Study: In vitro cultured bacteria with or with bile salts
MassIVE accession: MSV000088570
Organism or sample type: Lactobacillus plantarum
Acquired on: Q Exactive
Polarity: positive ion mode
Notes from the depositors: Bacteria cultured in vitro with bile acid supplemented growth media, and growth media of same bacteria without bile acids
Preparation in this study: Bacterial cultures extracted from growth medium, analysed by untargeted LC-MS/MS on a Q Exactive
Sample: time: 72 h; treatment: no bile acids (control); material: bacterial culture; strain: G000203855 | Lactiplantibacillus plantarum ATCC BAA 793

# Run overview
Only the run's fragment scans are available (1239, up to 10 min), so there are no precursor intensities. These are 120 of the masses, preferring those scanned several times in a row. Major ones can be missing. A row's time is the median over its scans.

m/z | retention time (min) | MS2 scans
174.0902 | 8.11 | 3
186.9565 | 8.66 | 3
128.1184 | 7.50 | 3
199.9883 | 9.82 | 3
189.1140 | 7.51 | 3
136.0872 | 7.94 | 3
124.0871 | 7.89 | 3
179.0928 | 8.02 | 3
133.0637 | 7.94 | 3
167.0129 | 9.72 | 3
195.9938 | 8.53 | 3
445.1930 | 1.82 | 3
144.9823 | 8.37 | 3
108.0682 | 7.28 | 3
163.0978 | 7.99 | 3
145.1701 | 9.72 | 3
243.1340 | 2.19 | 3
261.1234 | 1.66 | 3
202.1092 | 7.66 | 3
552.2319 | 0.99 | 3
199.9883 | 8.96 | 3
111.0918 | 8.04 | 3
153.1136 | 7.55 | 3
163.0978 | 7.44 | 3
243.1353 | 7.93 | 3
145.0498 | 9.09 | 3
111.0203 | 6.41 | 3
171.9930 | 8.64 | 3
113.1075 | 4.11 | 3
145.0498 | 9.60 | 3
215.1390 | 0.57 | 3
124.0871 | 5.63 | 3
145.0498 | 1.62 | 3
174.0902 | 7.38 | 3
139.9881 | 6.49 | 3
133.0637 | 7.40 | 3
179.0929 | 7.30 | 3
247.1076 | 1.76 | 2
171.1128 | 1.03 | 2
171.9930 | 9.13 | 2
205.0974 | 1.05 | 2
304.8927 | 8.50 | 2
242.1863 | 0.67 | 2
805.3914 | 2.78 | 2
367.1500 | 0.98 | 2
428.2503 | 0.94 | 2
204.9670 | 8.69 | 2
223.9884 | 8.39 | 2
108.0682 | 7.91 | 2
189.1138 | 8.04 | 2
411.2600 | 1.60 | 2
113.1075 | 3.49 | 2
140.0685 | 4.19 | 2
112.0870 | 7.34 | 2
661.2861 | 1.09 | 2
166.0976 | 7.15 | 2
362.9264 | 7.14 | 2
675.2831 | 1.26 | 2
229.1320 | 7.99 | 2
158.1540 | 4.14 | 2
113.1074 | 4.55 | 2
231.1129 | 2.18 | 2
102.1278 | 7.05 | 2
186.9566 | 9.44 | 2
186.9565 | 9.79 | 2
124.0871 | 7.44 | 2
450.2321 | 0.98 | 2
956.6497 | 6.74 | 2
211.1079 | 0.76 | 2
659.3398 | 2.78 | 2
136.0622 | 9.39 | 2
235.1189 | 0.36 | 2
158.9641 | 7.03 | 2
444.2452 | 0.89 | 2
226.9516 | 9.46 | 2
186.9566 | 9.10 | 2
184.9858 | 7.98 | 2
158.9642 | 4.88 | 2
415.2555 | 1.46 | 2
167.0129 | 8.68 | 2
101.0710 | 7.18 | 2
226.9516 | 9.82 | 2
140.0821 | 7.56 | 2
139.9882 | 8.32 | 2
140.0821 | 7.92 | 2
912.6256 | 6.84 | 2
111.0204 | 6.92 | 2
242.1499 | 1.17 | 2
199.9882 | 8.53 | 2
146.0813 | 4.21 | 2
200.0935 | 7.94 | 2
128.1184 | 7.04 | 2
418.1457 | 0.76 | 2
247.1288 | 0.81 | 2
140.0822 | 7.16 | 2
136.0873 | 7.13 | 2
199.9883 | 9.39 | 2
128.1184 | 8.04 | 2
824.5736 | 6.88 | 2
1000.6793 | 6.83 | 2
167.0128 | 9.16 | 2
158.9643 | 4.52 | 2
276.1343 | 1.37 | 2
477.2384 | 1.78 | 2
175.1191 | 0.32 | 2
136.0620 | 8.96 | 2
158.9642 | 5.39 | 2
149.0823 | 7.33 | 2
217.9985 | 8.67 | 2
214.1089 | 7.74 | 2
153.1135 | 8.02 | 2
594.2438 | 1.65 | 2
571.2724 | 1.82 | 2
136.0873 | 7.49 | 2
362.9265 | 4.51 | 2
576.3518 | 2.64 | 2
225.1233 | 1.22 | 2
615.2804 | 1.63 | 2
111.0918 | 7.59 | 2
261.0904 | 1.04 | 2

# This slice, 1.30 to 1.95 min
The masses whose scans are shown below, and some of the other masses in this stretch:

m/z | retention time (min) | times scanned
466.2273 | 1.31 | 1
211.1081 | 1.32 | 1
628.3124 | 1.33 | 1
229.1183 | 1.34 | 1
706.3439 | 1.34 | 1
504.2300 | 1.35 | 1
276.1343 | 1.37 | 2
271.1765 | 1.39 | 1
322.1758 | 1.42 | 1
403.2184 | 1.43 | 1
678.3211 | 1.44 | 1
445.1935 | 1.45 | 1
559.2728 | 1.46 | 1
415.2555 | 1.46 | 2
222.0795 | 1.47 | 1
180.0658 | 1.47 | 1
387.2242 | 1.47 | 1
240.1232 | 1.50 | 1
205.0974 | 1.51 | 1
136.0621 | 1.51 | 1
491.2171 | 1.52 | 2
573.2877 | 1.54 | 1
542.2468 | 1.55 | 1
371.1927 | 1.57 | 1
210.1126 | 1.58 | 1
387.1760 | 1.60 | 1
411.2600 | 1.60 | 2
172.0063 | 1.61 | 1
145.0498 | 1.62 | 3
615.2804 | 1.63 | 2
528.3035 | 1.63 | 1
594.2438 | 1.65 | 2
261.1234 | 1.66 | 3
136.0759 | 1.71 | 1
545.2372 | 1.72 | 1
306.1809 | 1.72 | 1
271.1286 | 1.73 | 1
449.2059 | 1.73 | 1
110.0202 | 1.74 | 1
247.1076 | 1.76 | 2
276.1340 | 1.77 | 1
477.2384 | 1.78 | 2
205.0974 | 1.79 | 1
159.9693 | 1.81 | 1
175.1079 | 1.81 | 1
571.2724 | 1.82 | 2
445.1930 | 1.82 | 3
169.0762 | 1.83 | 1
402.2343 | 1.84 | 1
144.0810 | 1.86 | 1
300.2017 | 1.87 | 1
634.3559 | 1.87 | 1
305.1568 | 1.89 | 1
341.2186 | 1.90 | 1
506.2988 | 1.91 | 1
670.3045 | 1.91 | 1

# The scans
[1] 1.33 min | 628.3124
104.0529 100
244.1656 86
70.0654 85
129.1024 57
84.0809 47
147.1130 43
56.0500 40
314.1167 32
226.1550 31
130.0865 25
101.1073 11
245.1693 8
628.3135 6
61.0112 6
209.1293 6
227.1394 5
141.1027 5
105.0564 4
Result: Composition C27H46N7O8S+; not identified further. Class: Polypeptides.
Peaks: 56.0500 C3H6N+ | 61.0112 C2H5S+ | 70.0654 C4H8N+ | 84.0809 C5H10N+ | 101.1073 C5H13N2+ | 104.0529 C4H10NS+ | 129.1024 C6H13N2O+ | 130.0865 C6H12NO2+ | 141.1027 C7H13N2O+ | 147.1130 C6H15N2O2+ | 209.1293 C11H17N2O2+ | 226.1550 C11H20N3O2+ | 227.1394 C11H19N2O3+ | 244.1656 C11H22N3O3+ | 628.3135 C27H46N7O8S+ (precursor)

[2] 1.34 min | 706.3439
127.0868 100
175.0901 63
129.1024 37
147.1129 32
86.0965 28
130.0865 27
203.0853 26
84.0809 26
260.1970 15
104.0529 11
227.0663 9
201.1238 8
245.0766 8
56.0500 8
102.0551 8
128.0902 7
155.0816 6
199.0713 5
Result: Ion C29H52N7O11S+, likely [M+H]+ of C29H51N7O11S; structure open. Class: Polypeptides.
Peaks: 56.0500 C3H6N+ | 84.0809 C5H10N+ | 86.0965 C5H12N+ | 102.0551 C4H8NO2+ | 104.0529 C4H10NS+ | 127.0868 C6H11N2O+ | 129.1024 C6H13N2O+ | 130.0865 C6H12NO2+ | 147.1129 C6H15N2O2+ | 155.0816 C7H11N2O2+ | 175.0901 C7H15N2OS+ | 199.0713 C8H11N2O4+ | 201.1238 C9H17N2O3+ | 227.0663 C9H11N2O5+ | 245.0766 C9H13N2O6+ | 260.1970 C12H26N3O3+

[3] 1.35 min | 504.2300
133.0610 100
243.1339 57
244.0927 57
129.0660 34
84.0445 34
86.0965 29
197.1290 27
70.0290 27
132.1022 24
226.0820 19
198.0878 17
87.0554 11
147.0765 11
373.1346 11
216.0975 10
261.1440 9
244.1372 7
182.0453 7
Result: Ion C20H34N5O10+, likely [M+H]+ of C20H33N5O10; structure open.
Peaks: 70.0290 C3H4NO+ | 84.0445 C4H6NO+ | 86.0965 C5H12N+ | 87.0554 C3H7N2O+ | 129.0660 C5H9N2O2+ | 132.1022 C6H14NO2+ | 133.0610 C4H9N2O3+ | 147.0765 C5H11N2O3+ | 182.0453 C8H8NO4+ | 197.1290 C10H17N2O2+ | 198.0878 C8H12N3O3+ | 216.0975 C8H14N3O4+ | 226.0820 C9H12N3O4+ | 243.1339 C11H19N2O4+ | 244.0927 C9H14N3O5+ | 261.1440 C11H21N2O5+ | 373.1346 C14H21N4O8+

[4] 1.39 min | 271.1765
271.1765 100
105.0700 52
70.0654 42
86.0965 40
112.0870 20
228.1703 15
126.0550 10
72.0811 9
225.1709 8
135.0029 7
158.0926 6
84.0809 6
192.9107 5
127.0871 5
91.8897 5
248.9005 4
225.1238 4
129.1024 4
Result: Ion C12H23N4O3+, likely [M+H]+ of C12H22N4O3; structure open.
Peaks: 70.0654 C4H8N+ | 72.0811 C4H10N+ | 84.0809 C5H10N+ | 86.0965 C5H12N+ | 105.0700 C8H9+ | 112.0870 C5H10N3+ | 126.0550 C6H8NO2+ | 127.0871 C6H11N2O+ | 129.1024 C6H13N2O+ | 158.0926 C6H12N3O2+ | 225.1238 C11H17N2O3+ loss of CH6N2 | 225.1709 C11H21N4O+ loss of CH2O2 | 228.1703 C11H22N3O2+ loss of HNCO | 271.1765 C12H23N4O3+ (precursor)

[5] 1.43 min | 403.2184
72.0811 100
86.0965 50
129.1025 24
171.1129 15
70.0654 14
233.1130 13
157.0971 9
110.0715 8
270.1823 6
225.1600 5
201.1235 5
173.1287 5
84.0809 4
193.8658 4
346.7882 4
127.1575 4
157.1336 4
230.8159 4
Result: Ion C17H31N4O7+, likely [M+H]+ of C17H30N4O7; structure open.
Peaks: 70.0654 C4H8N+ | 72.0811 C4H10N+ | 84.0809 C5H10N+ | 86.0965 C5H12N+ | 110.0715 C5H8N3+ | 129.1025 C6H13N2O+ | 157.0971 C7H13N2O2+ | 171.1129 C8H15N2O2+ | 173.1287 C8H17N2O2+ | 201.1235 C9H17N2O3+ | 225.1600 C12H21N2O2+ | 233.1130 C9H17N2O5+ | 270.1823 C13H24N3O3+
Possible structures for C17H30N4O7 [M+H]+ (probability): CC(C)CC(NC(=O)CN)C(=O)NC(C(=O)NC(CC(=O)O)C(=O)O)C(C)C (in silico): 7% | CCC(C)C(NC(=O)CN)C(=O)NC(C(=O)NC(CC(=O)O)C(=O)O)C(C)C (in silico): 4% | other: 89%

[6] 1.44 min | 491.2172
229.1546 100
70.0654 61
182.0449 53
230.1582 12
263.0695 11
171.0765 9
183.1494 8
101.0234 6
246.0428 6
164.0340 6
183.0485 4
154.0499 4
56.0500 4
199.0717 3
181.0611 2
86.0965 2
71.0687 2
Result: Composition C20H35N4O8S+; not identified further. Class: Polypeptides.
Peaks: 70.0654 C4H8N+ | 101.0234 C4H5O3+ | 164.0340 C8H6NO3+ | 171.0765 C7H11N2O3+ | 182.0449 C8H8NO4+ | 183.1494 C10H19N2O+ | 229.1546 C11H21N2O3+ | 246.0428 C9H12NO5S+ | 263.0695 C9H15N2O5S+

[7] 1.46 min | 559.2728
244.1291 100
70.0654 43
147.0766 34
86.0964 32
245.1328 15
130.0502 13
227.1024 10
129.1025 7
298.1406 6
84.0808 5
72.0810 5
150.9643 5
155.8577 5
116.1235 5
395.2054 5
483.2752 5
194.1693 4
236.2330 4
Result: Ion C23H39N6O10+, likely [M+H]+ of C23H38N6O10; structure open. Class: Polypeptides.
Peaks: 70.0654 C4H8N+ | 72.0810 C4H10N+ | 84.0808 C5H10N+ | 86.0964 C5H12N+ | 129.1025 C6H13N2O+ | 130.0502 C5H8NO3+ | 147.0766 C5H11N2O3+ | 227.1024 C10H15N2O4+ | 244.1291 C10H18N3O4+ | 298.1406 C13H20N3O5+

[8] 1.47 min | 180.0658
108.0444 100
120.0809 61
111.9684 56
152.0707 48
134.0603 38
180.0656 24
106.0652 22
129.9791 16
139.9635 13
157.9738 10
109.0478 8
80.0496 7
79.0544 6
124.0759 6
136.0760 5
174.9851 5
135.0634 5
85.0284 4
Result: Composition C9H10NO3+; not identified further.
Peaks: 79.0544 C6H7+ | 80.0496 C5H6N+ | 85.0284 C4H5O2+ loss of C5H5NO | 106.0652 C7H8N+ loss of C2H2O3 | 108.0444 C6H6NO+ loss of C3H4O2 | 124.0759 C7H10NO+ loss of C2O2 | 134.0603 C8H8NO+ loss of CH2O2 | 136.0760 C8H10NO+ loss of CO2 | 152.0707 C8H10NO2+ loss of CO | 180.0656 C9H10NO3+ (precursor)
Possible structures (probability): 2-[2-formyl-5-(hydroxymethyl)pyrrol-1-yl]propanoic acid, CC(C(=O)O)n1c(C=O)ccc1CO as [M+H-H2O]+ (in silico): 12% | CC1C(=O)OCc2ccc(C=O)n21 as [M+H]+: 8% | other: 80%

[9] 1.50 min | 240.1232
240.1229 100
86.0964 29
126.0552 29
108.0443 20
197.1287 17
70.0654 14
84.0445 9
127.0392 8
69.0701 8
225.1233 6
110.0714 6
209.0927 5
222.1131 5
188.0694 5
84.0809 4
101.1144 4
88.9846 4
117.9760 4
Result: Composition C12H18NO4+; not identified further.
Peaks: 69.0701 C5H9+ | 70.0654 C4H8N+ | 84.0445 C4H6NO+ | 84.0809 C5H10N+ | 86.0964 C5H12N+ | 108.0443 C6H6NO+ | 126.0552 C6H8NO2+ | 127.0392 C6H7O3+ | 222.1131 C12H16NO3+ loss of H2O | 240.1229 C12H18NO4+ (precursor)

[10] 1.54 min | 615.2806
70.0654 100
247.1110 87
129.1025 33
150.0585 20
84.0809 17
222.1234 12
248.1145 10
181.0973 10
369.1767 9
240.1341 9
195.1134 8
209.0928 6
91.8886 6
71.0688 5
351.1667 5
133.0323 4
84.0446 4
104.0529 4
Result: Ion C26H43N6O9S+, likely [M+H]+ of C26H42N6O9S; structure open. Class: Polypeptides.
Peaks: 70.0654 C4H8N+ | 84.0446 C4H6NO+ | 84.0809 C5H10N+ | 129.1025 C6H13N2O+ | 133.0323 C5H9O2S+ | 150.0585 C5H12NO2S+ | 181.0973 C9H13N2O2+ | 195.1134 C10H15N2O2+ | 209.0928 C10H13N2O3+ | 222.1234 C11H16N3O2+ | 240.1341 C11H18N3O3+ | 351.1667 C16H23N4O5+ | 369.1767 C16H25N4O6+
Possible structures for C26H42N6O9S [M+H]+ (probability): CSCCC(NC(=O)C1CCCN1C(=O)C(CCC(=O)O)NC(=O)C(CCCCN)NC(=O)C1CCC(=O)N1)C(=O)O (in silico): 21% | other: 79%

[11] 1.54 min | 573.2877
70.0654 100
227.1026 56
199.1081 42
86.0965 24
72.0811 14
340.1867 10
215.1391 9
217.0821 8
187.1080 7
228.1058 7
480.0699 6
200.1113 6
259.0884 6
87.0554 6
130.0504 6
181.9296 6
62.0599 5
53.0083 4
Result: Ion C24H41N6O10+, likely [M+H]+ of C24H40N6O10; structure open. Class: Polypeptides.
Peaks: 62.0599 C2H8NO+ | 70.0654 C4H8N+ | 72.0811 C4H10N+ | 86.0965 C5H12N+ | 87.0554 C3H7N2O+ | 130.0504 C5H8NO3+ | 187.1080 C8H15N2O3+ | 199.1081 C9H15N2O3+ | 215.1391 C10H19N2O3+ | 217.0821 C8H13N2O5+ | 227.1026 C10H15N2O4+ | 259.0884 C5H15N4O8+ | 340.1867 C16H26N3O5+
Possible structures for C24H40N6O10 [M+H]+ (probability): CC(C)CC(NC(=O)C(CCC(=O)O)NC(=O)C1CCCN1)C(=O)NC(CC(N)=O)C(=O)NC(C(=O)O)C(C)O (in silico): 9% | CCC(C)C(NC(=O)C(CCC(=O)O)NC(=O)C1CCCN1)C(=O)NC(CC(N)=O)C(=O)NC(C(=O)O)C(C)O (in silico): 3% | other: 88%

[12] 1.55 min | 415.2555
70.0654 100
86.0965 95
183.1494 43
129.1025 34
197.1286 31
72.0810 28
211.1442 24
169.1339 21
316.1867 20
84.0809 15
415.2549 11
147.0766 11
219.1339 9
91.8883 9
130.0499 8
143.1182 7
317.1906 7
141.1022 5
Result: Ion C19H35N4O6+, likely [M+H]+ of C19H34N4O6; structure open. Class: Polypeptides.
Peaks: 70.0654 C4H8N+ | 72.0810 C4H10N+ | 84.0809 C5H10N+ | 86.0965 C5H12N+ | 129.1025 C6H13N2O+ | 130.0499 C5H8NO3+ | 141.1022 C7H13N2O+ | 143.1182 C7H15N2O+ | 147.0766 C5H11N2O3+ | 169.1339 C9H17N2O+ | 183.1494 C10H19N2O+ | 197.1286 C10H17N2O2+ | 211.1442 C11H19N2O2+ | 219.1339 C9H19N2O4+ | 316.1867 C14H26N3O5+ loss of C5H9NO | 415.2549 C19H35N4O6+ (precursor)
Possible structures for C19H34N4O6 [M+H]+ (probability): CC(C)CC(NC(=O)C1CCCN1C(=O)C(N)C(C)C)C(=O)NC(CO)C(=O)O (in silico): 8% | CCC(C)C(NC(=O)C1CCCN1C(=O)C(N)C(C)C)C(=O)NC(CO)C(=O)O (in silico): 6% | other: 86%

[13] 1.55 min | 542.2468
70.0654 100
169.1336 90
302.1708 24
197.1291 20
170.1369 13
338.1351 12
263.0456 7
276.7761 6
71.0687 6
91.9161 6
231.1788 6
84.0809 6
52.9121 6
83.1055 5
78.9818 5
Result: Ion C23H36N5O10+, likely [M+H]+ of C23H35N5O10; structure open.
Peaks: 70.0654 C4H8N+ | 84.0809 C5H10N+ | 169.1336 C9H17N2O+ | 197.1291 C10H17N2O2+ | 302.1708 C13H24N3O5+ | 338.1351 C15H20N3O6+
Possible structures for C23H35N5O10 [M+H]+ (probability): CC(C)C(NC(=O)C1CCCN1C(=O)C(CCC(=O)O)NC(=O)C1CCC(=O)N1)C(=O)NC(CO)C(=O)O (in silico): 19% | other: 81%

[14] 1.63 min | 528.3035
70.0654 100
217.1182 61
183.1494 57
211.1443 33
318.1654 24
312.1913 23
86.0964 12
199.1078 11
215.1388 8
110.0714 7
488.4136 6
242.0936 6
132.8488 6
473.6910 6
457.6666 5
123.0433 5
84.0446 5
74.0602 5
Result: Ion C24H42N5O8+, likely [M+H]+ of C24H41N5O8; structure open. Class: Polypeptides.
Peaks: 70.0654 C4H8N+ | 74.0602 C3H8NO+ | 84.0446 C4H6NO+ | 86.0964 C5H12N+ | 110.0714 C5H8N3+ | 123.0433 C7H7O2+ | 183.1494 C10H19N2O+ | 199.1078 C9H15N2O3+ | 211.1443 C11H19N2O2+ | 215.1388 C10H19N2O3+ | 217.1182 C9H17N2O4+ | 312.1913 C15H26N3O4+ | 318.1654 C13H24N3O6+
Possible structures for C24H41N5O8 [M+H]+ (probability): CCC(C)C(NC(=O)C1CCCN1)C(=O)NC(C(=O)N1CCCC1C(=O)NC(C(=O)O)C(C)O)C(C)O (in silico): 7% | CC(C)CC(NC(=O)C1CCCN1)C(=O)NC(C(=O)N1CCCC1C(=O)NC(C(=O)O)C(C)O)C(C)O (in silico): 3% | other: 90%

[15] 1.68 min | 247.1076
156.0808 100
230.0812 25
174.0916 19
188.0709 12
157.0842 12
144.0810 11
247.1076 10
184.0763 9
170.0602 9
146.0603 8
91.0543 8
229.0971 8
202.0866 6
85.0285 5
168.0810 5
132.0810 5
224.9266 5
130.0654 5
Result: Composition C13H15N2O3+; not identified further.
Peaks: 85.0285 C4H5O2+ | 91.0543 C7H7+ | 130.0654 C9H8N+ | 132.0810 C9H10N+ | 144.0810 C10H10N+ | 146.0603 C9H8NO+ | 156.0808 C11H10N+ loss of C2H5NO3 | 168.0810 C12H10N+ loss of CH5NO3 | 170.0602 C11H8NO+ loss of C2H7NO2 | 174.0916 C11H12NO+ loss of C2H3NO2 | 184.0763 C12H10NO+ loss of CH5NO2 | 188.0709 C11H10NO2+ loss of C2H5NO | 202.0866 C12H12NO2+ loss of CH3NO | 229.0971 C13H13N2O2+ loss of H2O | 230.0812 C13H12NO3+ loss of NH3 | 247.1076 C13H15N2O3+ (precursor)

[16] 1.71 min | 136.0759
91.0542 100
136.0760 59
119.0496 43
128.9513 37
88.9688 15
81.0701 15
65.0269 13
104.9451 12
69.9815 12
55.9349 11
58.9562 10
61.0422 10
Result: Composition C8H10NO+; not identified further. A better scan would help confirm this.
Peaks: 65.0269 C4H3N+• | 81.0701 C6H9+ loss of C2HNO | 91.0542 C7H7+ loss of CH3NO | 119.0496 C8H7O+ loss of NH3 | 136.0760 C8H10NO+ (precursor)

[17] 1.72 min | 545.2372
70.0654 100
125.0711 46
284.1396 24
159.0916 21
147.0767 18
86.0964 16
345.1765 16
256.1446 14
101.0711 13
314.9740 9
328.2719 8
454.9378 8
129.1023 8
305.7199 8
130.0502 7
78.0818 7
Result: Ion C25H33N6O8+, likely [M+H]+ of C25H32N6O8; structure open. Class: Polypeptides.
Peaks: 70.0654 C4H8N+ | 86.0964 C5H12N+ | 101.0711 C4H9N2O+ | 125.0711 C6H9N2O+ | 129.1023 C6H13N2O+ | 130.0502 C5H8NO3+ | 147.0767 C5H11N2O3+ | 159.0916 C10H11N2+ | 256.1446 C15H18N3O+ | 284.1396 C16H18N3O2+ | 345.1765 C14H25N4O6+
Possible structures for C25H32N6O8 [M+H]+ (probability): NC(=O)CCC(NC(=O)C(CC(=O)O)NC(=O)C(Cc1c[nH]c2ccccc12)NC(=O)C1CCCN1)C(=O)O (in silico): 22% | other: 78%

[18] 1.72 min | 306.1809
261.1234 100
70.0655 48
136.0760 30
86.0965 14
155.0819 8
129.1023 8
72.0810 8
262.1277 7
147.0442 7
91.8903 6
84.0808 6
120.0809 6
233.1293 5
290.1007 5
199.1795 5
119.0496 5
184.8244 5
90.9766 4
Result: Formula only (level 4): ion C16H24N3O3+; adduct uncertain.
Peaks: 70.0655 C4H8N+ | 72.0810 C4H10N+ | 84.0808 C5H10N+ | 86.0965 C5H12N+ | 119.0496 C8H7O+ | 120.0809 C8H10N+ | 129.1023 C6H13N2O+ | 136.0760 C8H10NO+ | 147.0442 C9H7O2+ | 155.0819 C7H11N2O2+ | 233.1293 C13H17N2O2+ loss of C3H7NO | 261.1234 C14H17N2O3+ loss of C2H7N

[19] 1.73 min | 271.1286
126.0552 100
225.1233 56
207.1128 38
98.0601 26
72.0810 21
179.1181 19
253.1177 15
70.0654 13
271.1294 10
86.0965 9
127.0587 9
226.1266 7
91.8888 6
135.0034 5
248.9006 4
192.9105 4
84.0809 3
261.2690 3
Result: Ion C12H19N2O5+, likely [M+H]+ of C12H18N2O5; structure open. Class: Carboxylic acids and derivatives.
Peaks: 70.0654 C4H8N+ | 72.0810 C4H10N+ | 86.0965 C5H12N+ | 98.0601 C5H8NO+ | 126.0552 C6H8NO2+ | 135.0034 C2H3N2O5+ | 179.1181 C10H15N2O+ loss of C2H4O4 | 207.1128 C11H15N2O2+ loss of CH2O2 + H2O | 225.1233 C11H17N2O3+ loss of CH2O2 | 253.1177 C12H17N2O4+ loss of H2O | 271.1294 C12H19N2O5+ (precursor)
Possible structures for C12H18N2O5 [M+H]+ (probability): CC(C)C(NC(=O)C1CCCC(C(=O)O)=N1)C(=O)O (in silico): 17% | other: 83%

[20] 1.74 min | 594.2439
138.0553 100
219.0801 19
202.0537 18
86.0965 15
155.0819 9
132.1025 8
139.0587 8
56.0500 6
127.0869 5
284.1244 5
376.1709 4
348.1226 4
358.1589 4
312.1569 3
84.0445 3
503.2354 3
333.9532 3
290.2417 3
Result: Ion C23H40N5O11S+, likely [M+H]+ of C23H39N5O11S; structure open.
Peaks: 56.0500 C3H6N+ | 86.0965 C5H12N+ | 127.0869 C6H11N2O+ | 132.1025 C6H14NO2+ | 138.0553 C7H8NO2+ | 155.0819 C7H11N2O2+ | 202.0537 C8H12NO3S+ | 284.1244 C12H18N3O5+ | 376.1709 C15H26N3O8+

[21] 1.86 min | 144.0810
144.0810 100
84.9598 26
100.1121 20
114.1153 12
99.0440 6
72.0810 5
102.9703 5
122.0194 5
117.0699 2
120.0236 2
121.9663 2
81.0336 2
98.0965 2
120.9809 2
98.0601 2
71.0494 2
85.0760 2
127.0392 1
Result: Ion formula probably C10H10N+. This ion alone may not settle the call.

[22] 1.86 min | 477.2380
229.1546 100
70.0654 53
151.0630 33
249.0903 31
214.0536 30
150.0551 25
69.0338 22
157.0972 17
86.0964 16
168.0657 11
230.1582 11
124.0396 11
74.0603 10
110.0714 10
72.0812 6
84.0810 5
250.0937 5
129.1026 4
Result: Ion C20H37N4O7S+, likely [M+H]+ of C20H36N4O7S; structure open. Class: Polypeptides.
Peaks: 69.0338 C4H5O+ | 70.0654 C4H8N+ | 72.0812 C4H10N+ | 74.0603 C3H8NO+ | 84.0810 C5H10N+ | 86.0964 C5H12N+ | 110.0714 C5H8N3+ | 124.0396 C6H6NO2+ | 129.1026 C6H13N2O+ | 150.0551 C8H8NO2+ | 151.0630 C8H9NO2+• | 157.0972 C7H13N2O2+ | 168.0657 C8H10NO3+ | 214.0536 C9H12NO3S+ | 229.1546 C11H21N2O3+

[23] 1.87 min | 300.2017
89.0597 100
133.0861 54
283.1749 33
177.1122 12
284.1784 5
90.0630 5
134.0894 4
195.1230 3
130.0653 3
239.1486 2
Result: Hexaethylene glycol, OCCOCCOCCOCCOCCOCCO; C12H26O7, [M+NH4]+. No standard was run. Class: Organooxygen compounds.
Peaks: 89.0597 C4H9O2+ | 133.0861 C6H13O3+ | 283.1749 C12H27O7+ loss of NH3
Possible structures for C12H26O7 [M+NH4]+ (probability): Hexaethylene glycol, OCCOCCOCCOCCOCCOCCO: 94% | other: 6%

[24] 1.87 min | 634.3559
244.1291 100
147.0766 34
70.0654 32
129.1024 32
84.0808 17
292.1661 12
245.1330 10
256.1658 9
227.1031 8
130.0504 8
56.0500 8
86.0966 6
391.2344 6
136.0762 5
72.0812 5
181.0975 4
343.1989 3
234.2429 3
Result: Ion C30H48N7O8+, likely [M+H]+ of C30H47N7O8; structure open. Class: Carboxylic acids and derivatives.
Peaks: 56.0500 C3H6N+ | 70.0654 C4H8N+ | 72.0812 C4H10N+ | 84.0808 C5H10N+ | 86.0966 C5H12N+ | 129.1024 C6H13N2O+ | 130.0504 C5H8NO3+ | 136.0762 C8H10NO+ | 147.0766 C5H11N2O3+ | 227.1031 C10H15N2O4+ | 244.1291 C10H18N3O4+ | 256.1658 C12H22N3O3+ | 292.1661 C15H22N3O3+
Possible structures for C30H47N7O8 [M+H]+ (probability): CC(C)C(NC(=O)C(CCCCN)NC(=O)C(N)Cc1ccc(O)cc1)C(=O)N1CCCC1C(=O)NC(CCC(N)=O)C(=O)O (in silico): 21% | CC(C)C(NC(=O)C(Cc1ccc(O)cc1)NC(=O)C(N)CCCCN)C(=O)N1CCCC1C(=O)NC(CCC(N)=O)C(=O)O (in silico): 4% | other: 75%

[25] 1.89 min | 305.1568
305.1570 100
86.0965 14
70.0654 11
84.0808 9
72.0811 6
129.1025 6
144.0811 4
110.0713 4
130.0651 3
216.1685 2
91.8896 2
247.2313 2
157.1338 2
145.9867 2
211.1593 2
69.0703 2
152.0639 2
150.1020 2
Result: Elutes with scan 23, and together they fit one molecule, C12H26O7, as [M+NH4]+ there and [M+Na]+ here. Without that clue: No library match. Formula candidates: C10H21N6O5+ 0.73. Top candidate: [M+H]+ of C10H20N6O5. If C10H21N6O5+: peaks explained: 157.1338 C8H17N2O+, 150.1020 C8H12N3+, 129.1025 C6H13N2O+, 110.0713 C5H8N3+, 86.0965 C5H12N+, 84.0808 C5H10N+, 72.0811 C4H10N+, 70.0654 C4H8N+, 69.0703 C5H9+.

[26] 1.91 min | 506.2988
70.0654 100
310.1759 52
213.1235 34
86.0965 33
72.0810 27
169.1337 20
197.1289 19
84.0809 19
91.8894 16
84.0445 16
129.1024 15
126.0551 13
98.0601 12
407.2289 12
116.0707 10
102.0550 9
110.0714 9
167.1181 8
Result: Ion C25H40N5O6+, likely [M+H]+ of C25H39N5O6; structure open. Class: Polypeptides.
Peaks: 70.0654 C4H8N+ | 72.0810 C4H10N+ | 84.0445 C4H6NO+ | 84.0809 C5H10N+ | 86.0965 C5H12N+ | 98.0601 C5H8NO+ | 102.0550 C4H8NO2+ | 110.0714 C5H8N3+ | 116.0707 C5H10NO2+ | 126.0551 C6H8NO2+ | 129.1024 C6H13N2O+ | 167.1181 C9H15N2O+ | 169.1337 C9H17N2O+ | 197.1289 C10H17N2O2+ | 213.1235 C10H17N2O3+ | 310.1759 C15H24N3O4+ | 407.2289 C20H31N4O5+ loss of C5H9NO
Possible structures for C25H39N5O6 [M+H]+ (probability): CC(C)C(N)C(=O)N1CCCC1C(=O)N1CCCC1C(=O)N1CCCC1C(=O)N1CCCC1C(=O)O (in silico): 20% | CC(C)C(NC(=O)C1CCCN1)C(=O)N1CCCC1C(=O)N1CCCC1C(=O)N1CCCC1C(=O)O (in silico): 3% | other: 77%

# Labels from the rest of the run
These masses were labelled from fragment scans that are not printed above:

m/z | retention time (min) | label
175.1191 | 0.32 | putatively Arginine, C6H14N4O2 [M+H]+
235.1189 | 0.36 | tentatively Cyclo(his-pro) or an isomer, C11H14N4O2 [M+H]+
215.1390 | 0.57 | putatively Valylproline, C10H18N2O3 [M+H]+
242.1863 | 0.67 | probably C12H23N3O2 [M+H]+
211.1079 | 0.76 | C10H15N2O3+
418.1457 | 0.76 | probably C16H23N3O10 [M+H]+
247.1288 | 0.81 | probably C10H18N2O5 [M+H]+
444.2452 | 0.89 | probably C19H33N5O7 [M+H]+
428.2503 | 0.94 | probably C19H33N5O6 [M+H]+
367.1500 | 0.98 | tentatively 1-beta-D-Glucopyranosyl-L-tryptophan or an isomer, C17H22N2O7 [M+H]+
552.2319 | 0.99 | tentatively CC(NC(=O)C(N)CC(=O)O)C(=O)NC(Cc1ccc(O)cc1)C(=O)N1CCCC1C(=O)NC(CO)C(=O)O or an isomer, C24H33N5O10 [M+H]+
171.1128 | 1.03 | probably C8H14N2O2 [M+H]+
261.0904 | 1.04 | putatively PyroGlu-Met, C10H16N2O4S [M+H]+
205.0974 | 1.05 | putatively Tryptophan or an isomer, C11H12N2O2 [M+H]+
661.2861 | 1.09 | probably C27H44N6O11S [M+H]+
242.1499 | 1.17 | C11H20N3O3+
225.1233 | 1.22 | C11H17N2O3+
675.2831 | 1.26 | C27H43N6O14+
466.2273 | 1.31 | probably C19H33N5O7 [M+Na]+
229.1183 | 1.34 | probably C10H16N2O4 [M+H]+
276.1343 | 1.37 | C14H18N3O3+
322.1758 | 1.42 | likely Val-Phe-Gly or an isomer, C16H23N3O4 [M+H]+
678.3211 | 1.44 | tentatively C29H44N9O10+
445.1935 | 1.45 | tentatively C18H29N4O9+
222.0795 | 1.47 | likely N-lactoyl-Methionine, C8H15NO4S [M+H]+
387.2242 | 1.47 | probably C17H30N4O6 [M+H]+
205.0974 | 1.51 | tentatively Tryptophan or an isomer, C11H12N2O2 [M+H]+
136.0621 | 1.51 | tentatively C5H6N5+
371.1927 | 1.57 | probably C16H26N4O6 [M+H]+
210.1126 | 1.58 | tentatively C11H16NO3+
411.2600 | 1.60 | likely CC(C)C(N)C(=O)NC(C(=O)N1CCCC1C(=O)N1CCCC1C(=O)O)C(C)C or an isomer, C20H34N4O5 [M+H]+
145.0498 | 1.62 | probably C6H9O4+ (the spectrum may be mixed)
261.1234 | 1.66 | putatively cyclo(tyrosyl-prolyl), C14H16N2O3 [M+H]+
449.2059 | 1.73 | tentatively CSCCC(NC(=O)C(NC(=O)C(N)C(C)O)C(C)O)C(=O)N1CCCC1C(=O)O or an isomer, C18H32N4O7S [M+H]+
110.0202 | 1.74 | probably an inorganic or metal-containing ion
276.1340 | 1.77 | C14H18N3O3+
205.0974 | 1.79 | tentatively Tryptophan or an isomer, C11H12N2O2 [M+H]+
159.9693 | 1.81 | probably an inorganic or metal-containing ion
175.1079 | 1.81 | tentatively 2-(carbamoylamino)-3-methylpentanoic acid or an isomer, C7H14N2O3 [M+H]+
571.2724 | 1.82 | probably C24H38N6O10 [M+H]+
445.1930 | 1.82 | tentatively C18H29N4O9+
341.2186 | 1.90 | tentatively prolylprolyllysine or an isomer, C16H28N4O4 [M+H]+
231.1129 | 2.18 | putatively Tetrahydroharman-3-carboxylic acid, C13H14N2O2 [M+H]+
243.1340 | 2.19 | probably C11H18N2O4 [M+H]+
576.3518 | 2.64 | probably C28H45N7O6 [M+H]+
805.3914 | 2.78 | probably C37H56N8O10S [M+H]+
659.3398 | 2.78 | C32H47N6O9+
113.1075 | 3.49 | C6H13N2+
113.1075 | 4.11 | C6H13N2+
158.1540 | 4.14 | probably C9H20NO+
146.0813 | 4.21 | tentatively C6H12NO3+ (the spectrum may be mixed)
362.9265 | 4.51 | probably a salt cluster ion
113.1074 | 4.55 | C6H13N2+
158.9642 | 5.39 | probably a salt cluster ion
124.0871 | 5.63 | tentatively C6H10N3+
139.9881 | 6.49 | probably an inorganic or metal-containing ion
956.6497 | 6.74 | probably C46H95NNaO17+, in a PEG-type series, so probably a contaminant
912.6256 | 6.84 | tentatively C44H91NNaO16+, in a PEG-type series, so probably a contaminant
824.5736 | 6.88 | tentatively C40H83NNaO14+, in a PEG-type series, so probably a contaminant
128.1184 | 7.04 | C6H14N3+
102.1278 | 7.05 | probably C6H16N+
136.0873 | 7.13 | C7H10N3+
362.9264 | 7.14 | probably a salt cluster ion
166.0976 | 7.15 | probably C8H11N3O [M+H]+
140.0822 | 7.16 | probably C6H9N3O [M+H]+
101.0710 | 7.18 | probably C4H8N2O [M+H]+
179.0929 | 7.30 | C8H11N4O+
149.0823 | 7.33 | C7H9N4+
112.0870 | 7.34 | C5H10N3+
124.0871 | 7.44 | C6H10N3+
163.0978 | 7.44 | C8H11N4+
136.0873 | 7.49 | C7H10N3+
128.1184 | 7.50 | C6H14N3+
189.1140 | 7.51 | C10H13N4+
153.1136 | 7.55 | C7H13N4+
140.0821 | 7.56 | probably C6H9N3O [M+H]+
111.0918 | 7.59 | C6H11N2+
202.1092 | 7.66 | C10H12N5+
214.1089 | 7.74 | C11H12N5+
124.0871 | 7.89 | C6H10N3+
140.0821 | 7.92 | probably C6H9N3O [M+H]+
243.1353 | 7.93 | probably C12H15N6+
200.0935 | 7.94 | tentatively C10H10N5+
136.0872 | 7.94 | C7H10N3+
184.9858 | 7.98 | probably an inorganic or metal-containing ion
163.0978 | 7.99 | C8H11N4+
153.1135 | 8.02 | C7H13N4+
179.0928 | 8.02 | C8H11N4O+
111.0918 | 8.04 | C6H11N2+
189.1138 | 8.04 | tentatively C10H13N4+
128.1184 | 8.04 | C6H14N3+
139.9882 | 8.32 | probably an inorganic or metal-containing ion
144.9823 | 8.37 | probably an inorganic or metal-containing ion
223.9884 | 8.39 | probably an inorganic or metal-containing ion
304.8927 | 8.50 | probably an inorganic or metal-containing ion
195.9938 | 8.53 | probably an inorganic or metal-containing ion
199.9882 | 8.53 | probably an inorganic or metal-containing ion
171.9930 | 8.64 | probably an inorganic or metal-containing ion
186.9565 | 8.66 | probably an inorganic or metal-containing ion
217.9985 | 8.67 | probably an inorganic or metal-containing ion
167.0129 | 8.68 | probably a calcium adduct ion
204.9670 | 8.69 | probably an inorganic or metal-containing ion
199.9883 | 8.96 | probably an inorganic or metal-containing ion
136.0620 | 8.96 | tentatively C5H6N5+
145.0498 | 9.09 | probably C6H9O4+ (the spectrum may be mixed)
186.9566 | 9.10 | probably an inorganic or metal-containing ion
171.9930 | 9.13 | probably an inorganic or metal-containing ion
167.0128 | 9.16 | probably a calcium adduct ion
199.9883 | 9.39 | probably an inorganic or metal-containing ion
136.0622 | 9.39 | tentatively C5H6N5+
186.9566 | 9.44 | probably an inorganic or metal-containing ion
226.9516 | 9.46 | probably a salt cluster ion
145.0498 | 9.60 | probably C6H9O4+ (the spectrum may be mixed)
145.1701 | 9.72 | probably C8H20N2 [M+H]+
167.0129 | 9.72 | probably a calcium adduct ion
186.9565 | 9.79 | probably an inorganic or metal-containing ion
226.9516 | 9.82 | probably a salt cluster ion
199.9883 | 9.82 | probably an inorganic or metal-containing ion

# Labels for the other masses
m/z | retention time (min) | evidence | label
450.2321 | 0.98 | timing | probably [M+Na]+ of the molecule that gives 428.2503 (C19H33N5O6)
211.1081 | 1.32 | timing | probably [M+H-H2O]+ of the molecule that gives 229.1183 (C10H16N2O4)
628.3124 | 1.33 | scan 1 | C27H46N7O8S+
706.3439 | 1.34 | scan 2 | probably C29H51N7O11S [M+H]+
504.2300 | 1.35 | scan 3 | probably C20H33N5O10 [M+H]+
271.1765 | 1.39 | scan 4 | probably C12H22N4O3 [M+H]+
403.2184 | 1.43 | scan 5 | probably C17H30N4O7 [M+H]+
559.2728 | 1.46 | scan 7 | probably C23H38N6O10 [M+H]+
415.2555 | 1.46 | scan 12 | probably C19H34N4O6 [M+H]+
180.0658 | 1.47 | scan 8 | C9H10NO3+
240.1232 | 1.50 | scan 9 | C12H18NO4+
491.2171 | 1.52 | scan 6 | C20H35N4O8S+
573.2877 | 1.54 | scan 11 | probably C24H40N6O10 [M+H]+
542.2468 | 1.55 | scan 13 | probably C23H35N5O10 [M+H]+
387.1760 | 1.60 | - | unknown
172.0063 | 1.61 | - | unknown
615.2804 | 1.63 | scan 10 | probably C26H42N6O9S [M+H]+
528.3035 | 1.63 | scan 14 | probably C24H41N5O8 [M+H]+
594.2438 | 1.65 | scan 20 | probably C23H39N5O11S [M+H]+
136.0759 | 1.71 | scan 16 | probably C8H10NO+
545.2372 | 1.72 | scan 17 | probably C25H32N6O8 [M+H]+
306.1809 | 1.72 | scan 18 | C16H24N3O3+
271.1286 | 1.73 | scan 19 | probably C12H18N2O5 [M+H]+
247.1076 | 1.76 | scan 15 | C13H15N2O3+
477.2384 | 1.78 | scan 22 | probably C20H36N4O7S [M+H]+
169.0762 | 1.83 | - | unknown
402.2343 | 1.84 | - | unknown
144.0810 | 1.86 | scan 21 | tentatively C10H10N+
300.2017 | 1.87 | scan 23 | Hexaethylene glycol, C12H26O7 [M+NH4]+, usually a lab contaminant
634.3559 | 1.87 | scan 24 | probably C30H47N7O8 [M+H]+
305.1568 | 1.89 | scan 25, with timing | probably [M+Na]+ of the molecule that gives 300.2017 (Hexaethylene glycol), usually a lab contaminant
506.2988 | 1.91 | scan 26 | probably C25H39N5O6 [M+H]+
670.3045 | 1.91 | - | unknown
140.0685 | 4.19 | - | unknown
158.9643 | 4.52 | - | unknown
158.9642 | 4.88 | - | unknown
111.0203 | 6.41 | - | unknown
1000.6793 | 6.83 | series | likely an ethoxylated polymer, one of a series with steps of C2H4O
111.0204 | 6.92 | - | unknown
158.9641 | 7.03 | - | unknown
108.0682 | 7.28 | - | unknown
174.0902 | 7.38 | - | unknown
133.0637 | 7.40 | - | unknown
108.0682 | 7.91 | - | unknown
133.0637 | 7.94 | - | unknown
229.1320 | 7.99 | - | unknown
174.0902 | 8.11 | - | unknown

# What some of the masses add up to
- At 0.94 min, 2 masses probably come from one molecule, C19H33N5O6: 428.2503 [M+H]+ and 450.2321 [M+Na]+.
- At 1.34 min, 2 masses probably come from one molecule, C10H16N2O4: 229.1183 [M+H]+ and 211.1081 [M+H-H2O]+.
- At 1.87 min, 2 masses probably come from one molecule, Hexaethylene glycol (C12H26O7), usually a lab contaminant: 300.2017 [M+NH4]+ and 305.1568 [M+Na]+.